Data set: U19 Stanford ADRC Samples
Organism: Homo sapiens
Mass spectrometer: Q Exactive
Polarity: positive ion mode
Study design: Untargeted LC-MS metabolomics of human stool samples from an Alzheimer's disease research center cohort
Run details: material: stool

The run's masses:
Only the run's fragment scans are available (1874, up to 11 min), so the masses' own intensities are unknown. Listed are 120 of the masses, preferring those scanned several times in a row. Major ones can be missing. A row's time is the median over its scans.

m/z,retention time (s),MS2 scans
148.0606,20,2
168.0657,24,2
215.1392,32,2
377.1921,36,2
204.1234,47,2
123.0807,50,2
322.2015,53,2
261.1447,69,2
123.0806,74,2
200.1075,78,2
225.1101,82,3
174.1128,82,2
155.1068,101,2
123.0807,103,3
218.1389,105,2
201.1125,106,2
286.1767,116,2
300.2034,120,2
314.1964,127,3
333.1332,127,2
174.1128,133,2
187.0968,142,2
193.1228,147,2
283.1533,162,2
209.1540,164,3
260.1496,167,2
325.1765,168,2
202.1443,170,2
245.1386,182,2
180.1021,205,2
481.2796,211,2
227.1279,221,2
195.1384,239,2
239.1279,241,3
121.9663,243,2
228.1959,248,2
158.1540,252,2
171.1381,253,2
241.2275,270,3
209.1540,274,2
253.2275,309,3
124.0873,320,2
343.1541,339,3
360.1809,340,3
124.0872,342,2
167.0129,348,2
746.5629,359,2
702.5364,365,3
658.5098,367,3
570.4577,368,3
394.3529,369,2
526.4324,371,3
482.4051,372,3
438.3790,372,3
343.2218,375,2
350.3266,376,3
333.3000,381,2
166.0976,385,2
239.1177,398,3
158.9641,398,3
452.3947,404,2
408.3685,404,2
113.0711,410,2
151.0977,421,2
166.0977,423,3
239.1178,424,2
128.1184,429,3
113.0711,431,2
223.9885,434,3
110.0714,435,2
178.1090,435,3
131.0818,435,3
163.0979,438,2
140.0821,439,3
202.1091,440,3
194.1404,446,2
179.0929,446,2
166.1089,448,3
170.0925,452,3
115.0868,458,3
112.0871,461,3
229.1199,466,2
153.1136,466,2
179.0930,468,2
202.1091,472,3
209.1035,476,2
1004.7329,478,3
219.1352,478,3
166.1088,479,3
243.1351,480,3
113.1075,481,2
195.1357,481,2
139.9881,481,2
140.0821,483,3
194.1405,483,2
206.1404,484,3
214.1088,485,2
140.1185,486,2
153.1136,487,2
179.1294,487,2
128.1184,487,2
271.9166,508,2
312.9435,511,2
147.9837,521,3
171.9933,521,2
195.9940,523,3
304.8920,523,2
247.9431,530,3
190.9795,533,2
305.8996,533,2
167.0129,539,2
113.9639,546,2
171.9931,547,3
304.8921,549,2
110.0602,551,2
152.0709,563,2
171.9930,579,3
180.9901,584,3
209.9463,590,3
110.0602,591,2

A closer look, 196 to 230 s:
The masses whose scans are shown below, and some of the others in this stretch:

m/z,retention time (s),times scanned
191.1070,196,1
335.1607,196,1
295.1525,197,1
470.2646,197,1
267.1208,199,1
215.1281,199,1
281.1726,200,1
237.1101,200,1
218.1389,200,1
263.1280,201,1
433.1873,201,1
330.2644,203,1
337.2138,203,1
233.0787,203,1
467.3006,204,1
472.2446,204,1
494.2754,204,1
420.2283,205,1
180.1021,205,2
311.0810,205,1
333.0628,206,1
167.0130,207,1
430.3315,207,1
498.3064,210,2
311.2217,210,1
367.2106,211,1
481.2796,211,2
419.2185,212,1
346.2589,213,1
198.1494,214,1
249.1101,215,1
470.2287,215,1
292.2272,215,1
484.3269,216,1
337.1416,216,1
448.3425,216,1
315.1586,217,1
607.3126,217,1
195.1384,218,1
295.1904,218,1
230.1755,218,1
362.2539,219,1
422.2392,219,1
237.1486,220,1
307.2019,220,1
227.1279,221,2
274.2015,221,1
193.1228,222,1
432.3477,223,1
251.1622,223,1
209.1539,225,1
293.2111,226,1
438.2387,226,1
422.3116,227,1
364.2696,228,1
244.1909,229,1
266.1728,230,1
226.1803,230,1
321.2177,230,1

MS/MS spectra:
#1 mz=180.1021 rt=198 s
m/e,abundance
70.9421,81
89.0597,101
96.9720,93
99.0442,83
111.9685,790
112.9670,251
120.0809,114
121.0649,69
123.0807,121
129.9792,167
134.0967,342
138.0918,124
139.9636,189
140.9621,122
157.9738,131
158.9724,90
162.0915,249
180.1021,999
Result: Ion formula probably C10H14NO2+.

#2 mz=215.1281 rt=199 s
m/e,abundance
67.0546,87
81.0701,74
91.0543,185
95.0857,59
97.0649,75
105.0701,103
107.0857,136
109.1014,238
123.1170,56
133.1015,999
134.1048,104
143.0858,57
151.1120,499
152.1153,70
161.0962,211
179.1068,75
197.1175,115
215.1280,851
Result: Tentatively the lipid FA 11:2;O2 (C11H18O4, [M+H]+). (p = 0.60).
Annotated peaks: 67.0546 C5H7+ loss of C6H12O4; 81.0701 C6H9+ loss of C5H10O4; 91.0543 C7H7+; 95.0857 C7H11+ loss of C4H8O4; 97.0649 C6H9O+ loss of C5H10O3; 105.0701 C8H9+; 107.0857 C8H11+ loss of C3H8O4; 109.1014 C8H13+ loss of C3H6O4; 123.1170 C9H15+ loss of C2H4O4; 133.1015 C10H13+; 143.0858 C11H11+; 151.1120 C10H15O+ loss of CH2O2 + H2O; 161.0962 C11H13O+ loss of 3 H2O; 179.1068 C11H15O2+ loss of 2 H2O; 197.1175 C11H17O3+ loss of H2O; 215.1280 C11H19O4+ (precursor)

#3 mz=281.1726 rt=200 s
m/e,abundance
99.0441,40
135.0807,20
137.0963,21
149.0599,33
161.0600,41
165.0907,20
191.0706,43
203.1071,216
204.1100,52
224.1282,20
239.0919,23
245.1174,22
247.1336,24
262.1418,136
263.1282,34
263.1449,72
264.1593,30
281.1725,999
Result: Ion formula probably C14H26NaO4+. The call may need more than this one scan.

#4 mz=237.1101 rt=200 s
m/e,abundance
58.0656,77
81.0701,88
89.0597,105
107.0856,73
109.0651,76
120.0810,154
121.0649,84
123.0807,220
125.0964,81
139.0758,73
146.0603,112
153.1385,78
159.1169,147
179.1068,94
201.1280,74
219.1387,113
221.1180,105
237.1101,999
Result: Elutes with scan 2, and together they fit one molecule, C11H18O4, as [M+H]+ there and [M+Na]+ here. Without that clue: Small ions: 139.0758 C8H11O2+, 125.0964 C8H13O+, 123.0807 C8H11O+, 120.0810 C8H10N+, 109.0651 C7H9O+, 107.0856 C8H11+, 89.0597 C4H9O2+, 81.0701 C6H9+, 58.0656 C3H8N+. Commonly read as 120.0810 (phenylalanine immonium), 89.0597 (polyethylene glycol unit), though other structures fit. Formula: undetermined. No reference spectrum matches.

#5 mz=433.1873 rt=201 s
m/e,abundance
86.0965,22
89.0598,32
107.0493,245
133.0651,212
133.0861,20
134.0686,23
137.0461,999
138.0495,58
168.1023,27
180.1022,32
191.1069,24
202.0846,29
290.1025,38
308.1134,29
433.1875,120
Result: Ranked ion formulas (unconfirmed): C24H25N4O4+, score 0.62. The first would be C24H24N4O4 as [M+H]+. Under C24H25N4O4+: fragment formulas: 137.0461 C5H5N4O+, 133.0651 C9H9O+, 107.0493 C7H7O+. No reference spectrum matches.

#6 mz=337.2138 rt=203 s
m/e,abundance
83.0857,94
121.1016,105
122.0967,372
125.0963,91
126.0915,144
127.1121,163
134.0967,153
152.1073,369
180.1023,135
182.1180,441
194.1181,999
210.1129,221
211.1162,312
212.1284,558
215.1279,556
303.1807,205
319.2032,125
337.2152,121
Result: Mass differences fit H2O to 319.2032. Small ions: 152.1073 C9H14NO+, 134.0967 C9H12N+, 127.1121 C8H15O+, 126.0915 C7H12NO+, 125.0963 C8H13O+, 122.0967 C8H12N+, 121.1016 C9H13+, 83.0857 C6H11+. Formula: undetermined. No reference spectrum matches.

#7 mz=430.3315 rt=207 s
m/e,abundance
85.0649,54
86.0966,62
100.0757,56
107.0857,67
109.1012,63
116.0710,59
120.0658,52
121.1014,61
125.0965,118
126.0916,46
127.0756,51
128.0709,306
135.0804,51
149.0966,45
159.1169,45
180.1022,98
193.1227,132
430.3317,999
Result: Ion formula C27H44NO3+; adduct and structure open. (p = 0.90).
Annotated peaks: 85.0649 C5H9O+; 86.0966 C5H12N+; 100.0757 C5H10NO+; 107.0857 C8H11+; 109.1012 C8H13+; 116.0710 C5H10NO2+; 120.0658 C4H10NO3+; 121.1014 C9H13+; 125.0965 C8H13O+; 126.0916 C7H12NO+; 127.0756 C7H11O2+; 128.0709 C6H10NO2+; 135.0804 C9H11O+; 149.0966 C10H13O+; 159.1169 C12H15+; 180.1022 C10H14NO2+; 193.1227 C12H17O2+; 430.3317 C27H44NO3+ (precursor)

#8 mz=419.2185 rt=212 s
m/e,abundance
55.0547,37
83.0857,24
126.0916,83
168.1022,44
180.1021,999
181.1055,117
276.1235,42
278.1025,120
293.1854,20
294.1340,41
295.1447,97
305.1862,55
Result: Small ions: 126.0916 C7H12NO+. Ranked ion formulas (unconfirmed): C22H31N2O6+, score 0.29. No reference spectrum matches.

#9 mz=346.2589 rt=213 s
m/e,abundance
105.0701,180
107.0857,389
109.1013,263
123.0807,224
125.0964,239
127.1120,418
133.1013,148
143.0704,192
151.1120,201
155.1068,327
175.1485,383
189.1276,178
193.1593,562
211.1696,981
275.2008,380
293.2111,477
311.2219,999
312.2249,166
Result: Ion C18H36NO5+, likely [M+NH4]+ of C18H32O5; structure open. (p = 0.92).
Annotated peaks: 105.0701 C8H9+; 107.0857 C8H11+; 109.1013 C8H13+; 123.0807 C8H11O+; 125.0964 C8H13O+; 127.1120 C8H15O+; 133.1013 C10H13+; 143.0704 C7H11O3+; 151.1120 C10H15O+; 155.1068 C9H15O2+ loss of C9H21NO3; 175.1485 C13H19+; 189.1276 C13H17O+; 211.1696 C13H23O2+ loss of C5H13NO3; 275.2008 C18H27O2+; 293.2111 C18H29O3+ loss of 2 H2O + NH3; 311.2219 C18H31O4+ loss of H2O + NH3

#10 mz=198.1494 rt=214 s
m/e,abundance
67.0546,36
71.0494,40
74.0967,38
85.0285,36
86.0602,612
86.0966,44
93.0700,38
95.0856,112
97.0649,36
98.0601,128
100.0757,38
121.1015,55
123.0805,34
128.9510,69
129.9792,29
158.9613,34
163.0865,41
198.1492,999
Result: Ion formula probably C11H20NO2+. (p = 0.59).
Annotated peaks: 67.0546 C5H7+ loss of C6H13NO2; 71.0494 C4H7O+ loss of C7H13NO; 74.0967 C4H12N+ loss of C7H8O2; 85.0285 C4H5O2+ loss of C7H15N; 86.0602 C4H8NO+ loss of C7H12O; 86.0966 C5H12N+ loss of C6H8O2; 93.0700 C7H9+ loss of C4H11NO2; 95.0856 C7H11+ loss of C4H9NO2; 97.0649 C6H9O+ loss of C5H11NO; 98.0601 C5H8NO+ loss of C6H12O; 100.0757 C5H10NO+ loss of C6H10O; 121.1015 C9H13+ loss of C2H7NO2; 123.0805 C8H11O+ loss of C3H9NO; 198.1492 C11H20NO2+ (precursor)

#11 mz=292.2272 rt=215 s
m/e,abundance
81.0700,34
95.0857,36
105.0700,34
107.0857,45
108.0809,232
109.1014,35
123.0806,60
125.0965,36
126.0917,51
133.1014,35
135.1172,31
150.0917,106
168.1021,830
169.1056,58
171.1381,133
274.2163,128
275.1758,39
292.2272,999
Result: Ion formula C18H30NO2+; adduct and structure open. (p = 0.98).
Annotated peaks: 81.0700 C6H9+; 95.0857 C7H11+ loss of C11H19NO2; 105.0700 C8H9+ loss of C10H21NO2; 107.0857 C8H11+ loss of C10H19NO2; 108.0809 C7H10N+ loss of C11H20O2; 109.1014 C8H13+ loss of C10H17NO2; 123.0806 C8H11O+ loss of C10H19NO; 125.0965 C8H13O+ loss of C10H17NO; 126.0917 C7H12NO+ loss of C11H18O; 133.1014 C10H13+ loss of C8H17NO2; 150.0917 C9H12NO+ loss of C9H18O; 168.1021 C9H14NO2+ loss of C9H16; 171.1381 C10H19O2+ loss of C8H11N; 274.2163 C18H28NO+ loss of H2O; 292.2272 C18H30NO2+ (precursor)

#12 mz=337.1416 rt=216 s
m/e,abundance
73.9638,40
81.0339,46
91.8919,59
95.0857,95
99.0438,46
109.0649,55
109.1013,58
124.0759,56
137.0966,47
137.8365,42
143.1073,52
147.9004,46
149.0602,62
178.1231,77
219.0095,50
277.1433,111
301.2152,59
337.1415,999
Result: Ion formula probably C16H26KO5+. Another ion of the same compound would help confirm this.

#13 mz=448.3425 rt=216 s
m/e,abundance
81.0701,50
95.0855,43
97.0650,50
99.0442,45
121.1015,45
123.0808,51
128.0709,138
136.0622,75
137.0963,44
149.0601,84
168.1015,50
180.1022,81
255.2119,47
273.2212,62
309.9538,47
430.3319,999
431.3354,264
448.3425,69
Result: Ion formula C27H46NO4+; adduct and structure open. (p = 0.97).
Annotated peaks: 81.0701 C6H9+; 95.0855 C7H11+; 97.0650 C6H9O+; 99.0442 C5H7O2+; 121.1015 C9H13+; 123.0808 C8H11O+; 128.0709 C6H10NO2+; 137.0963 C9H13O+; 149.0601 C9H9O2+; 168.1015 C9H14NO2+; 180.1022 C10H14NO2+; 255.2119 C19H27+ loss of C8H19NO4; 273.2212 C19H29O+ loss of C8H17NO3; 430.3319 C27H44NO3+ loss of H2O; 448.3425 C27H46NO4+ (precursor)

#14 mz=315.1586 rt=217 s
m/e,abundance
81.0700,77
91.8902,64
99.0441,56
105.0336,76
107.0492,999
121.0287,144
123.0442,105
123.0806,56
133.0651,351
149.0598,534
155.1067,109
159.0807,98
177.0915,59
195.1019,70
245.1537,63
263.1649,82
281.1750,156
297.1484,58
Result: [M+H]+ of C19H22O4; best candidate, uncertain: Platyphyllonol, O=C(CCc1ccc(O)cc1)CC(O)CCc1ccc(O)cc1. (p = 0.51).
Possible structures for C19H22O4 [M+H]+ (probability): 0.51 Platyphyllonol, O=C(CCc1ccc(O)cc1)CC(O)CCc1ccc(O)cc1; 0.49 something else
Annotated peaks: 81.0700 C6H9+; 99.0441 C5H7O2+; 105.0336 C7H5O+; 107.0492 C7H7O+; 121.0287 C7H5O2+ loss of C12H18O2; 123.0442 C7H7O2+ loss of C12H16O2; 123.0806 C8H11O+ loss of C11H12O3; 133.0651 C9H9O+ loss of C10H14O3; 149.0598 C9H9O2+ loss of C10H14O2; 155.1067 C9H15O2+ loss of C10H8O2; 159.0807 C11H11O+ loss of C8H12O3; 177.0915 C11H13O2+ loss of C8H10O2; 195.1019 C11H15O3+ loss of C8H8O; 245.1537 C16H21O2+ loss of C3H2O2; 297.1484 C19H21O3+ loss of H2O

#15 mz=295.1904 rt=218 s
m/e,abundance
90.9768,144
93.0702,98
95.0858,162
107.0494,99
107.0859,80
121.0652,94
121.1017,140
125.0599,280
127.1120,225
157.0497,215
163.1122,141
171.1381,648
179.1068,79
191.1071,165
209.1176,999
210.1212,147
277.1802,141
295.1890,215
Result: Ion formula C17H27O4+; adduct and structure open. (p = 0.99).
Annotated peaks: 93.0702 C7H9+; 95.0858 C7H11+; 107.0494 C7H7O+ loss of C10H20O3; 107.0859 C8H11+ loss of C9H16O4; 121.0652 C8H9O+ loss of C9H18O3; 121.1017 C9H13+ loss of C8H14O4; 125.0599 C7H9O2+ loss of C10H18O2; 127.1120 C8H15O+ loss of C9H12O3; 157.0497 C7H9O4+ loss of C10H18; 163.1122 C11H15O+ loss of C6H12O3; 171.1381 C10H19O2+ loss of C7H8O2; 179.1068 C11H15O2+ loss of C6H12O2; 191.1071 C12H15O2+ loss of C5H12O2; 209.1176 C12H17O3+ loss of C5H10O; 277.1802 C17H25O3+ loss of H2O; 295.1890 C17H27O4+ (precursor)

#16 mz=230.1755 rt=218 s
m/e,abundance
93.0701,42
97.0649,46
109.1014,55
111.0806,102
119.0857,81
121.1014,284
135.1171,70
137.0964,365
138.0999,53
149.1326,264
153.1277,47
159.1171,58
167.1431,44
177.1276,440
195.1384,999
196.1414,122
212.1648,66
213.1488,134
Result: Ion C12H24NO3+, likely [M+NH4]+ of C12H20O3; structure open. (p = 0.95).
Annotated peaks: 93.0701 C7H9+; 97.0649 C6H9O+ loss of C6H15NO2; 109.1014 C8H13+ loss of C4H11NO3; 111.0806 C7H11O+ loss of C5H13NO2; 119.0857 C9H11+; 121.1014 C9H13+; 135.1171 C10H15+; 137.0964 C9H13O+; 149.1326 C11H17+; 153.1277 C10H17O+ loss of C2H7NO2; 159.1171 C12H15+; 167.1431 C11H19O+ loss of CH5NO2; 177.1276 C12H17O+ loss of 2 H2O + NH3; 195.1384 C12H19O2+ loss of H2O + NH3; 212.1648 C12H22NO2+ loss of H2O; 213.1488 C12H21O3+ loss of NH3

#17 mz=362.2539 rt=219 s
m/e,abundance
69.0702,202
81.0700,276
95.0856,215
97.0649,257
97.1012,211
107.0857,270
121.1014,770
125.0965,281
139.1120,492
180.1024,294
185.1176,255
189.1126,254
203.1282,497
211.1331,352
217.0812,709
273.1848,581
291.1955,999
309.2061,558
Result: Ion formula C18H36NO6+; adduct and structure open. (p = 1.00).
Annotated peaks: 69.0702 C5H9+; 81.0700 C6H9+; 95.0856 C7H11+; 97.0649 C6H9O+; 97.1012 C7H13+; 107.0857 C8H11+; 121.1014 C9H13+; 125.0965 C8H13O+; 139.1120 C9H15O+; 180.1024 C10H14NO2+; 185.1176 C10H17O3+ loss of C8H19NO3; 189.1126 C9H17O4+ loss of C9H19NO2; 203.1282 C10H19O4+ loss of C8H17NO2; 273.1848 C18H25O2+; 291.1955 C18H27O3+; 309.2061 C18H29O4+ loss of 2 H2O + NH3

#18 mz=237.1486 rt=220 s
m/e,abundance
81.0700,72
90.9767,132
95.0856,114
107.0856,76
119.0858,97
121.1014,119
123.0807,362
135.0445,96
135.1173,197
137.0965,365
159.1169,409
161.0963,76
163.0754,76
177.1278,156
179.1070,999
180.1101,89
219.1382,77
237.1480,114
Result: Ion formula C14H21O3+; adduct and structure open. (p = 1.00).
Annotated peaks: 81.0700 C6H9+ loss of C8H12O3; 95.0856 C7H11+ loss of C7H10O3; 107.0856 C8H11+ loss of C6H10O3; 119.0858 C9H11+ loss of C5H10O3; 121.1014 C9H13+ loss of C5H8O3; 123.0807 C8H11O+ loss of C6H10O2; 135.0445 C8H7O2+ loss of C6H14O; 135.1173 C10H15+ loss of C4H6O3; 137.0965 C9H13O+ loss of C5H8O2; 159.1169 C12H15+ loss of C2H6O3; 161.0963 C11H13O+ loss of C3H8O2; 163.0754 C10H11O2+ loss of C4H10O; 177.1278 C12H17O+ loss of C2H4O2; 179.1070 C11H15O2+ loss of C3H6O; 219.1382 C14H19O2+ loss of H2O; 237.1480 C14H21O3+ (precursor)

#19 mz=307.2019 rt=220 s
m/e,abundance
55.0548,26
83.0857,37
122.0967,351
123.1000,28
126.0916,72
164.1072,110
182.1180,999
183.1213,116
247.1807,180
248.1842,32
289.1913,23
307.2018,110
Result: Ion formula probably C17H27N2O3+. (p = 0.51).
Annotated peaks: 122.0967 C8H12N+ loss of C9H15NO3; 126.0916 C7H12NO+ loss of C10H15NO2; 164.1072 C10H14NO+ loss of C7H13NO2; 182.1180 C10H16NO2+ loss of C7H11NO; 247.1807 C15H23N2O+ loss of C2H4O2; 307.2018 C17H27N2O3+ (precursor)

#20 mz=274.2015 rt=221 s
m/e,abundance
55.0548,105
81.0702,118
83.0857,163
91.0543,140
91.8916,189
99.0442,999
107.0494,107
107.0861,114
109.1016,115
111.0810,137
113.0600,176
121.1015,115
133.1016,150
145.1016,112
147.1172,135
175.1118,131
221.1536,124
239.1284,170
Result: Ion formula probably C14H28NO4+. (p = 0.84).
Annotated peaks: 55.0548 C4H7+; 81.0702 C6H9+ loss of C8H19NO4; 83.0857 C6H11+ loss of C8H17NO4; 91.0543 C7H7+; 99.0442 C5H7O2+ loss of C9H21NO2; 107.0494 C7H7O+; 107.0861 C8H11+; 109.1016 C8H13+ loss of C6H15NO4; 111.0810 C7H11O+ loss of C7H17NO3; 113.0600 C6H9O2+ loss of C8H19NO2; 121.1015 C9H13+; 133.1016 C10H13+; 145.1016 C11H13+; 147.1172 C11H15+; 175.1118 C12H15O+; 221.1536 C14H21O2+ loss of 2 H2O + NH3

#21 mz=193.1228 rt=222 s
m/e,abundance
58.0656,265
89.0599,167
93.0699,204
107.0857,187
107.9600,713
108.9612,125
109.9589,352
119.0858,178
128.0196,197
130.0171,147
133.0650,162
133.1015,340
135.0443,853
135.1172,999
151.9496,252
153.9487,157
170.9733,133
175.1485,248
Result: Ion formula C12H17O2+; adduct and structure open. (p = 0.99).
Possible structures for C12H16O2 [M+H]+ (probability): 0.32 Benzyl isovalerate, CC(C)CC(=O)OCc1ccccc1; 0.09 2-(1-adamantyl)-2-oxoacetaldehyde, O=CC(=O)C12CC3CC(CC(C3)C1)C2; 0.04 adamantane-1,3-dicarbaldehyde, O=CC12CC3CC(C1)CC(C=O)(C3)C2; 0.55 something else
Annotated peaks: 93.0699 C7H9+ loss of C5H8O2; 107.0857 C8H11+ loss of C4H6O2; 119.0858 C9H11+ loss of C3H6O2; 133.0650 C9H9O+ loss of C3H8O; 133.1015 C10H13+ loss of C2H4O2; 135.0443 C8H7O2+ loss of C4H10; 135.1172 C10H15+ loss of C2H2O2

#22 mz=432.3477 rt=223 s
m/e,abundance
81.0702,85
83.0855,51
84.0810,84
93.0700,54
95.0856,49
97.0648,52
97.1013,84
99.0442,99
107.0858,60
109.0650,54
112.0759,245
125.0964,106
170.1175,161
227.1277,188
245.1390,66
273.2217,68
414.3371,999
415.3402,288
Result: Ion C27H46NO3+, likely [M+H]+ of C27H45NO3; structure open. (p = 0.87).
Possible structures for C27H45NO3 [M+H]+ (probability): 0.27 Peimine, CC1CCC2N(C1)CC1C3CC4C(CC(O)C5CC(O)CCC54C)C3CCC1C2(C)O; 0.10 CC1CCC2C(C)C3CCC4(O)C(CC5C4CC(O)C4CC(O)CCC45C)C3CN2C1; 0.05 CC1CNC2C(C)C3C(CC4C5CCC6CC(O)CCC6(C)C5CCC43C)OC2(O)C1; 0.04 CC1CCC2C(C)C3CC(O)C4C(CC5C4CC(O)C4CC(O)CCC45C)C3CN2C1; 0.54 something else
Annotated peaks: 81.0702 C6H9+; 83.0855 C6H11+; 84.0810 C5H10N+; 93.0700 C7H9+; 95.0856 C7H11+; 97.0648 C6H9O+; 97.1013 C7H13+; 99.0442 C5H7O2+; 107.0858 C8H11+; 109.0650 C7H9O+; 112.0759 C6H10NO+; 125.0964 C8H13O+; 170.1175 C9H16NO2+; 273.2217 C19H29O+ loss of C8H17NO2; 414.3371 C27H44NO2+ loss of H2O

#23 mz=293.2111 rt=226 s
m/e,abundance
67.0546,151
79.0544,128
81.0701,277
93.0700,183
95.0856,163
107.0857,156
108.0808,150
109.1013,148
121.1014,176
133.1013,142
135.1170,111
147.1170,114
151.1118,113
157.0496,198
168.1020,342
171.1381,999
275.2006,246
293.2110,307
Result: Ion formula C18H29O3+; adduct and structure open. (p = 0.99).
Annotated peaks: 67.0546 C5H7+; 79.0544 C6H7+; 81.0701 C6H9+; 93.0700 C7H9+; 95.0856 C7H11+ loss of C11H18O3; 107.0857 C8H11+ loss of C10H18O3; 109.1013 C8H13+ loss of C10H16O3; 121.1014 C9H13+ loss of C9H16O3; 133.1013 C10H13+ loss of C8H16O3; 135.1170 C10H15+ loss of C8H14O3; 147.1170 C11H15+ loss of C7H14O3; 151.1118 C10H15O+ loss of C8H14O2; 171.1381 C10H19O2+ loss of C8H10O; 275.2006 C18H27O2+ loss of H2O; 293.2110 C18H29O3+ (precursor)

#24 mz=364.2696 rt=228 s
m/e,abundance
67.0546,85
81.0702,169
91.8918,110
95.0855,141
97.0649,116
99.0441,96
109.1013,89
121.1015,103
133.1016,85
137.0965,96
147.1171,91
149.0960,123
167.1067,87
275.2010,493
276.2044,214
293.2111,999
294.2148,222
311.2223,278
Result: Ion C18H38NO6+, likely [M+NH4]+ of C18H34O6; structure open. (p = 0.95).
Annotated peaks: 67.0546 C5H7+; 81.0702 C6H9+; 95.0855 C7H11+; 97.0649 C6H9O+; 99.0441 C5H7O2+; 109.1013 C8H13+; 121.1015 C9H13+; 133.1016 C10H13+; 137.0965 C9H13O+; 147.1171 C11H15+; 149.0960 C10H13O+; 167.1067 C10H15O2+; 275.2010 C18H27O2+; 293.2111 C18H29O3+; 311.2223 C18H31O4+ loss of 2 H2O + NH3

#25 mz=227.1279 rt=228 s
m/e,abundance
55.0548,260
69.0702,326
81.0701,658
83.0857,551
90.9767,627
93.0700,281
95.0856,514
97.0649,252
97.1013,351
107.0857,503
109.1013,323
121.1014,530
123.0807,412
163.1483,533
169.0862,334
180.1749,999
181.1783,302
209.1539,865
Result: Ion formula probably C12H19O4+. (p = 0.87).
Annotated peaks: 55.0548 C4H7+ loss of C8H12O4; 69.0702 C5H9+ loss of C7H10O4; 81.0701 C6H9+ loss of C6H10O4; 83.0857 C6H11+ loss of C6H8O4; 93.0700 C7H9+ loss of C5H10O4; 95.0856 C7H11+ loss of C5H8O4; 97.0649 C6H9O+ loss of C6H10O3; 97.1013 C7H13+ loss of C5H6O4; 107.0857 C8H11+ loss of C4H8O4; 109.1013 C8H13+ loss of C4H6O4; 121.1014 C9H13+ loss of C3H6O4; 123.0807 C8H11O+ loss of C4H8O3; 169.0862 C9H13O3+ loss of C3H6O

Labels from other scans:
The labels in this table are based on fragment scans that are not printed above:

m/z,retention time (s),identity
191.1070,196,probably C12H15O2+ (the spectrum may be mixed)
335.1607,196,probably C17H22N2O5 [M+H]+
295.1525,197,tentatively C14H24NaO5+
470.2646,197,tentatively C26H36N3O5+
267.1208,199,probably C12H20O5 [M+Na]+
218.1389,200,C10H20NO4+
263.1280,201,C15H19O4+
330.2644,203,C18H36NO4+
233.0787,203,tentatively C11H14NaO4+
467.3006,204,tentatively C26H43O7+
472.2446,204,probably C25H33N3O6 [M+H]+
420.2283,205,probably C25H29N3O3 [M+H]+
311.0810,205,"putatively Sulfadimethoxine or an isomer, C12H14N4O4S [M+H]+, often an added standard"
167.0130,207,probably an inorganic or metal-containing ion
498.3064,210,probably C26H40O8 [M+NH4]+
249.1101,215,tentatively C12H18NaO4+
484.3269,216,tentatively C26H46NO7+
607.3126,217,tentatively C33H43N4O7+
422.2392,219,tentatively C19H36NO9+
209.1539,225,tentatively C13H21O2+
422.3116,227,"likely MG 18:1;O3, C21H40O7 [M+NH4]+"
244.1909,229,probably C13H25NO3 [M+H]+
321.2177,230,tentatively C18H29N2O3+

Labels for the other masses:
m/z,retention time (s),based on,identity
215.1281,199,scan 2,"tentatively FA 11:2;O2, C11H18O4 [M+H]+"
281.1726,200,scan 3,tentatively C14H26NaO4+
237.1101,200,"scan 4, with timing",probably [M+Na]+ of the molecule that gives 215.1281 (tentatively FA 11:2;O2)
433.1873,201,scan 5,unknown
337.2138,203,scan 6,unknown
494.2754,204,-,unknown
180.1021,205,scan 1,tentatively C10H14NO2+
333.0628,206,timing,"probably [M+Na]+ of the molecule that gives 311.0810 (putatively Sulfadimethoxine or an isomer), often an added standard"
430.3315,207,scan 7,C27H44NO3+
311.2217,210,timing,probably [M+H-H2O]+ of the molecule that gives 346.2589 (C18H32O5)
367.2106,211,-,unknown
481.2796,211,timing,probably [M+H]+ of the molecule that gives 498.3064 (C26H40O8)
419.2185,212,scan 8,unknown
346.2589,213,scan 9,probably C18H32O5 [M+NH4]+
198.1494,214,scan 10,tentatively C11H20NO2+
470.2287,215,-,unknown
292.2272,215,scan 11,C18H30NO2+
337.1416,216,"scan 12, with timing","tentatively C16H26KO5+, though it may just be [M+Na]+ of the molecule that gives 315.1586 (tentatively Platyphyllonol)"
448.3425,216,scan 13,C27H46NO4+
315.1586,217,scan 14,"tentatively Platyphyllonol, C19H22O4 [M+H]+"
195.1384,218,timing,probably [M+H-H2O]+ of the molecule that gives 230.1755 (C12H20O3)
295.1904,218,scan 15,C17H27O4+
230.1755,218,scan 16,probably C12H20O3 [M+NH4]+
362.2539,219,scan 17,C18H36NO6+
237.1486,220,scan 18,C14H21O3+
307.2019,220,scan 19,tentatively C17H27N2O3+
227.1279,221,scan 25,tentatively C12H19O4+
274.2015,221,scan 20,tentatively C14H28NO4+
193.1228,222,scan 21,C12H17O2+
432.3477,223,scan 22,probably C27H45NO3 [M+H]+
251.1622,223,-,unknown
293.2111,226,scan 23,C18H29O3+
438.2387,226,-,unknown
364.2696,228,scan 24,probably C18H34O6 [M+NH4]+
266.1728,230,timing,probably [M+Na]+ of the molecule that gives 244.1909 (C13H25NO3)
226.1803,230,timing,probably [M+H-H2O]+ of the molecule that gives 244.1909 (C13H25NO3)

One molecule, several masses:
- At 199 s, 2 masses probably come from one molecule, tentatively FA 11:2;O2 (C11H18O4): 215.1281 [M+H]+ and 237.1101 [M+Na]+.
- At 205 s, 2 masses probably come from one molecule, putatively Sulfadimethoxine or an isomer (C12H14N4O4S), often an added standard: 311.0810 [M+H]+ and 333.0628 [M+Na]+.
- At 210 s, 2 masses probably come from one molecule, C26H40O8: 498.3064 [M+NH4]+ and 481.2796 [M+H]+.
- At 213 s, 2 masses probably come from one molecule, C18H32O5: 346.2589 [M+NH4]+ and 311.2217 [M+H-H2O]+.
- At 218 s, 2 masses probably come from one molecule, C12H20O3: 230.1755 [M+NH4]+ and 195.1384 [M+H-H2O]+.
- At 229 s, 3 masses probably come from one molecule, C13H25NO3: 244.1909 [M+H]+, 266.1728 [M+Na]+ and 226.1803 [M+H-H2O]+.